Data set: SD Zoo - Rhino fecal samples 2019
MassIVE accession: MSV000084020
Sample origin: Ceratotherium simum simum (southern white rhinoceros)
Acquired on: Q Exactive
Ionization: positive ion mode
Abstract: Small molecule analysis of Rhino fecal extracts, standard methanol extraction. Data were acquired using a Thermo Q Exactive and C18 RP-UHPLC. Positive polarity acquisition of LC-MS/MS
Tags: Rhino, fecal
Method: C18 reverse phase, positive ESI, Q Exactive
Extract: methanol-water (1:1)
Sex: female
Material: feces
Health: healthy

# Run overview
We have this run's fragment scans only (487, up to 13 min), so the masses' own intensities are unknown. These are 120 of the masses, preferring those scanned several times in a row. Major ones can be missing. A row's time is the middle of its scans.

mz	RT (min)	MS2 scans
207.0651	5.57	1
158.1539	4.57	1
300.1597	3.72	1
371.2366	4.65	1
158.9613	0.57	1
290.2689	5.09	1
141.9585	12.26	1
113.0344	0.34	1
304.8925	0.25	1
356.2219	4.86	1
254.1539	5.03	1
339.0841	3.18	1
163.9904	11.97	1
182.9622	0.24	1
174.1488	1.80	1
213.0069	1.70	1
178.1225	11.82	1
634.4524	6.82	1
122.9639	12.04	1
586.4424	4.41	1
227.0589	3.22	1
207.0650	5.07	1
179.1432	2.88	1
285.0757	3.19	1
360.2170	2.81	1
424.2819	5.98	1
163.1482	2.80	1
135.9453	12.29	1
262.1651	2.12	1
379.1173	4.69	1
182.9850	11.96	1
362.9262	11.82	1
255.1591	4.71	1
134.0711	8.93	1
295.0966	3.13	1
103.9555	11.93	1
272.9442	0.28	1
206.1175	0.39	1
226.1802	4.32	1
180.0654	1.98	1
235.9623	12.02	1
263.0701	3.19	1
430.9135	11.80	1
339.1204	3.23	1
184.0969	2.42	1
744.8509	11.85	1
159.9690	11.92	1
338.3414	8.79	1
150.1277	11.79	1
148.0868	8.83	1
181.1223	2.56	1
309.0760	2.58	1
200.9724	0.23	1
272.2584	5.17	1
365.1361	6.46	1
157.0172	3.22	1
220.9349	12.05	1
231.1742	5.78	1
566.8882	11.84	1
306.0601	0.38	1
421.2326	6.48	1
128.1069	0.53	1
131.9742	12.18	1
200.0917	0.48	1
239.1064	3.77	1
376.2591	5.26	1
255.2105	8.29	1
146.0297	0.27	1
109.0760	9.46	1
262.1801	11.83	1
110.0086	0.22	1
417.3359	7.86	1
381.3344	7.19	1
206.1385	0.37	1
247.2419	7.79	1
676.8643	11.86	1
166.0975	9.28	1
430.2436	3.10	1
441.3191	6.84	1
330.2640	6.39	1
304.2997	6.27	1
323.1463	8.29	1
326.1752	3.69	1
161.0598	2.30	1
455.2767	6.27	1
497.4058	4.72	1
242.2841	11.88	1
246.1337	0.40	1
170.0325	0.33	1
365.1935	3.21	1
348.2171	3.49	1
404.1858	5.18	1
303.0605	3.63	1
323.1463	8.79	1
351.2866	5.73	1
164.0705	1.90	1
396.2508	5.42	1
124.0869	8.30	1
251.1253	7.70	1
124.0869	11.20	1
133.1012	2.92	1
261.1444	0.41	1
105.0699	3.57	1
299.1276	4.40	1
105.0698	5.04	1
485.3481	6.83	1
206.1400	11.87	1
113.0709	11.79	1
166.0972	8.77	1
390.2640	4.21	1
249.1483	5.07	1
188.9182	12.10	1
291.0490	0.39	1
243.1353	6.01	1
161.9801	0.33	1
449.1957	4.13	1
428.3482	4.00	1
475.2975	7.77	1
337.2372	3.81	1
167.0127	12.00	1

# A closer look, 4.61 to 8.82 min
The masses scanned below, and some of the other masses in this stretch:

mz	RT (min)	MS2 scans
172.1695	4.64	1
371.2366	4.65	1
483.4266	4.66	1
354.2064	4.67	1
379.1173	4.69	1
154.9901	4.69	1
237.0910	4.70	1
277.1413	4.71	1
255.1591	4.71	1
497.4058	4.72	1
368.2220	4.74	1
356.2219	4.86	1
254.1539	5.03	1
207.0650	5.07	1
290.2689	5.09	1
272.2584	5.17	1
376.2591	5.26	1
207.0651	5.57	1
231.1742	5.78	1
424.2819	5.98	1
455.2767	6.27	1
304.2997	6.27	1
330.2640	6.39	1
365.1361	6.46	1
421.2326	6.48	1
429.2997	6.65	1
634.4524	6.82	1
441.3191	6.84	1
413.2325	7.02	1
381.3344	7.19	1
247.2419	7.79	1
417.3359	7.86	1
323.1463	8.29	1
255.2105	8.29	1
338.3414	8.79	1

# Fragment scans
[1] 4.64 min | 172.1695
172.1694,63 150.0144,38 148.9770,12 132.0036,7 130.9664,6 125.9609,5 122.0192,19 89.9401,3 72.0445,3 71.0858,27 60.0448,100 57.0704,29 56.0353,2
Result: Ion C10H22NO+, likely [M+H]+ of C10H21NO; structure open.
Possible structures for C10H21NO [M+H]+ (probability): N-octan-3-ylacetamide, CCCCCC(CC)NC(C)=O: 0.10; none of these: 0.90
Peak assignments: 172.1694 precursor; 71.0858 C5H11+ (loss of C5H11NO); 60.0448 C2H6NO+ (loss of C8H16); 57.0704 C4H9+ (loss of C6H13NO)

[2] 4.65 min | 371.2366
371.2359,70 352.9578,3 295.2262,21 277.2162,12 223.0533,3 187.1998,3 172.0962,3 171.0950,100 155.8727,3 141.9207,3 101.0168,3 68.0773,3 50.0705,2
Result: Candidate ion formulas, none certain: C19H35N2O3S+ 0.44. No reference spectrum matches.

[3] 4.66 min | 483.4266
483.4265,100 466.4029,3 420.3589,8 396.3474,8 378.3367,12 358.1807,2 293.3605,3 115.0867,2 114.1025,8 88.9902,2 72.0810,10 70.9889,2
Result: Ion C27H55N4O3+, likely [M+H]+ of C27H54N4O3; structure open.
Possible structures for C27H54N4O3 [M+H]+ (probability): N=C(N)NCCCCNC(=O)CCCCCCCCCCCCCCCCCCCCC(=O)O (in silico): 0.13; CN(C)C(=N)NCCCCNC(=O)CCCCCCCCCCCCCCCCCCC(=O)O (in silico): 0.08; none of these: 0.79
Peak assignments: 483.4265 precursor; 420.3589 C25H46N3O2+; 396.3474 C24H46NO3+ (loss of C3H9N3); 378.3367 C24H44NO2+ (loss of C3H11N3O); 115.0867 C5H11N2O+; 114.1025 C5H12N3+; 72.0810 C4H10N+

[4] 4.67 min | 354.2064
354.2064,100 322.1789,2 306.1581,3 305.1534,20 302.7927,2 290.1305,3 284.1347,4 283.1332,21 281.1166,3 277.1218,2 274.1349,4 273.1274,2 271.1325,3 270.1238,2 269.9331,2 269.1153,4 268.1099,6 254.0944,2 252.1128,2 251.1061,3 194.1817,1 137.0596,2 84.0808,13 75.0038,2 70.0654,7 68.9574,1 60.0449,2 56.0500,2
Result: Composition C22H28NO3+; not identified further.
Peak assignments: 354.2064 precursor; 305.1534 C21H21O2+; 290.1305 C20H18O2+•; 283.1332 C18H19O3+ (loss of C4H9N); 281.1166 C18H17O3+ (loss of C4H11N); 277.1218 C19H17O2+; 274.1349 C20H18O+•; 273.1274 C20H17O+; 271.1325 C17H19O3+ (loss of C5H9N); 268.1099 C17H16O3+•; 251.1061 C17H15O2+ (loss of C5H13NO); 137.0596 C8H9O2+; 84.0808 C5H10N+; 70.0654 C4H8N+; 60.0449 C2H6NO+; 56.0500 C3H6N+

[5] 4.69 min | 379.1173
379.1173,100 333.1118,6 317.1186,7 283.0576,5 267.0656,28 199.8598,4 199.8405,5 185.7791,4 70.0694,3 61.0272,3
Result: Tentative composition C22H19O6+.
Possible structures for C22H18O6 [M+H]+ (probability): Alpinumisoflavone acetate, CC(=O)Oc1ccc(-c2coc3cc4c(c(O)c3c2=O)C=CC(C)(C)O4)cc1: 0.11; none of these: 0.89
Peak assignments: 379.1173 precursor; 333.1118 C21H17O4+ (loss of CH2O2); 267.0656 C16H11O4+ (loss of C6H8O2)

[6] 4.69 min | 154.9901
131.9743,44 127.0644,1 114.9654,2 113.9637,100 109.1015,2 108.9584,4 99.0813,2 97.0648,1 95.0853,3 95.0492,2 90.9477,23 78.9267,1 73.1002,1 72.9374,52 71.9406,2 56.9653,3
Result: Reads as inorganic or metal-containing ion.

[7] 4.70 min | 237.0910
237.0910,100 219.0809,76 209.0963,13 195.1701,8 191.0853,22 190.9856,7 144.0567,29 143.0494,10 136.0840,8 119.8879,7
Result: Composition C16H13O2+; not identified further. Likely class: Naphthalenes.
Peak assignments: 237.0910 precursor; 219.0809 C16H11O+ (loss of H2O); 209.0963 C15H13O+ (loss of CO); 191.0853 C15H11+ (loss of CH2O2); 144.0567 C10H8O+•; 143.0494 C10H7O+ (loss of C6H6O)

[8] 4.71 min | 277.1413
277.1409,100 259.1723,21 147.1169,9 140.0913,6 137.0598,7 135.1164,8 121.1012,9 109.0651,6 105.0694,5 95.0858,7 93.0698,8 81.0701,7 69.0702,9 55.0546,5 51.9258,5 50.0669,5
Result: Ion C14H22NaO4+, likely [M+Na]+ of C14H22O4; structure open. Another ion of the same compound would help confirm this.
Peak assignments: 277.1409 precursor; 147.1169 C11H15+ (loss of C3H7NaO4); 137.0598 C8H9O2+ (loss of C6H13NaO2); 135.1164 C10H15+ (loss of C4H7NaO4); 121.1012 C9H13+ (loss of C5H9NaO4); 109.0651 C7H9O+ (loss of C7H13NaO3); 105.0694 C8H9+ (loss of C6H13NaO4); 95.0858 C7H11+ (loss of C7H11NaO4); 93.0698 C7H9+ (loss of C7H13NaO4); 81.0701 C6H9+ (loss of C8H13NaO4); 69.0702 C5H9+; 55.0546 C4H7+

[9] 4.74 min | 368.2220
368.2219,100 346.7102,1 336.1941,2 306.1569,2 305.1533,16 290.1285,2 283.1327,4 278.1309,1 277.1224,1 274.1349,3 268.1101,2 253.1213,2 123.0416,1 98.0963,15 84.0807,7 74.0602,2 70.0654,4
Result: Tentative composition C23H30NO3+.
Peak assignments: 368.2219 precursor; 305.1533 C21H21O2+; 283.1327 C18H19O3+ (loss of C5H11N); 274.1349 C20H18O+•; 268.1101 C17H16O3+•; 98.0963 C6H12N+; 84.0807 C5H10N+; 74.0602 C3H8NO+; 70.0654 C4H8N+

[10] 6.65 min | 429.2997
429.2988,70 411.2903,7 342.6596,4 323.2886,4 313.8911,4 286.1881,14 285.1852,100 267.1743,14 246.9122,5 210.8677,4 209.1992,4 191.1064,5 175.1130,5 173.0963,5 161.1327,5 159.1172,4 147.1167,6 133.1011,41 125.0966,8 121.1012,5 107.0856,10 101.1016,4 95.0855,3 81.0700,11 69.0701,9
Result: Ion C27H41O4+, likely [M+H]+ of C27H40O4; structure open.
Peak assignments: 429.2988 precursor; 411.2903 C27H39O3+ (loss of H2O); 285.1852 C19H25O2+ (loss of C8H16O2); 267.1743 C19H23O+ (loss of C8H18O3); 191.1064 C12H15O2+; 173.0963 C12H13O+; 161.1327 C12H17+; 159.1172 C12H15+; 147.1167 C11H15+; 133.1011 C10H13+; 125.0966 C8H13O+; 121.1012 C9H13+; 107.0856 C8H11+; 81.0700 C6H9+; 69.0701 C5H9+

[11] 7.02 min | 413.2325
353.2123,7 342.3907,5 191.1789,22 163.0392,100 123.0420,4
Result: Composition C25H33O5+; not identified further.
Peak assignments: 191.1789 C14H23+; 163.0392 C9H7O3+

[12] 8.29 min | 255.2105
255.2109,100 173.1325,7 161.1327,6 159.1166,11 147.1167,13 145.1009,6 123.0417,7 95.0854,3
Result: Composition C19H27+; not identified further.
Peak assignments: 255.2109 precursor; 173.1325 C13H17+ (loss of C6H10); 161.1327 C12H17+ (loss of C7H10); 159.1166 C12H15+ (loss of C7H12); 147.1167 C11H15+ (loss of C8H12); 145.1009 C11H13+ (loss of C8H14); 95.0854 C7H11+ (loss of C12H16)

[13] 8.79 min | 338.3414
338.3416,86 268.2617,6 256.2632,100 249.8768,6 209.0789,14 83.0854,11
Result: Composition C22H44NO+; not identified further.
Possible structures for C22H43NO [M+H]+ (probability): N-cyclohexylhexadecanamide, CCCCCCCCCCCCCCCC(=O)NC1CCCCC1: 0.35; none of these: 0.65
Peak assignments: 338.3416 precursor; 256.2632 C16H34NO+ (loss of C6H10); 83.0854 C6H11+

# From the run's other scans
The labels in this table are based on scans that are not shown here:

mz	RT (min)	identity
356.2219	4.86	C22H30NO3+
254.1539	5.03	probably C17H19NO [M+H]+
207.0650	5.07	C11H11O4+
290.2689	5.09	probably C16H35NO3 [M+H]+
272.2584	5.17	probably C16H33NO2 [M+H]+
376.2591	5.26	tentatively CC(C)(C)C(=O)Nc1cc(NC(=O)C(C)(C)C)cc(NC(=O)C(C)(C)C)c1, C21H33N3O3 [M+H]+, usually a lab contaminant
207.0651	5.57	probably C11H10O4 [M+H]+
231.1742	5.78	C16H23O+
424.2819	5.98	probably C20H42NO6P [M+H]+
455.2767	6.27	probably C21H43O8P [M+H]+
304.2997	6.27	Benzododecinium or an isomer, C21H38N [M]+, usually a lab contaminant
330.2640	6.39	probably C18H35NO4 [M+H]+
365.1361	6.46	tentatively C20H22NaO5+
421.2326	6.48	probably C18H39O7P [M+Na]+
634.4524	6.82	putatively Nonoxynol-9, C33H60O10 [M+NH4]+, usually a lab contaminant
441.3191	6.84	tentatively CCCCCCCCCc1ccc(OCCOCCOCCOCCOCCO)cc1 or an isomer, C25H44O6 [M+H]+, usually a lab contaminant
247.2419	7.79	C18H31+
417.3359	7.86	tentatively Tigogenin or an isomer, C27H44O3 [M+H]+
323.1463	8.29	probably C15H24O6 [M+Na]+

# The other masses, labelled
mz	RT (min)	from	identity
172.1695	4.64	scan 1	probably C10H21NO [M+H]+
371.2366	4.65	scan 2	unlabelled
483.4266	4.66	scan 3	probably C27H54N4O3 [M+H]+
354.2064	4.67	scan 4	C22H28NO3+
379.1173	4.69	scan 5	tentatively C22H19O6+
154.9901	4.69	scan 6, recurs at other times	probably an inorganic or metal-containing ion (perhaps background, or a peak's tail)
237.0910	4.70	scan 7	C16H13O2+
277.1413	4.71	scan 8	probably C14H22O4 [M+Na]+
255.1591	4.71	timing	probably [M+H]+ of the molecule that gives 277.1413 (C14H22O4)
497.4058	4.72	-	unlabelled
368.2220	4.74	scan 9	tentatively C23H30NO3+
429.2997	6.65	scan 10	probably C27H40O4 [M+H]+
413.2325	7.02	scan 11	C25H33O5+
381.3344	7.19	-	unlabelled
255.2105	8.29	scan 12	C19H27+
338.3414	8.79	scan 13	C22H44NO+

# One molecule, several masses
- At 4.71 min, 2 masses probably come from one molecule, C14H22O4: 277.1413 [M+Na]+ and 255.1591 [M+H]+.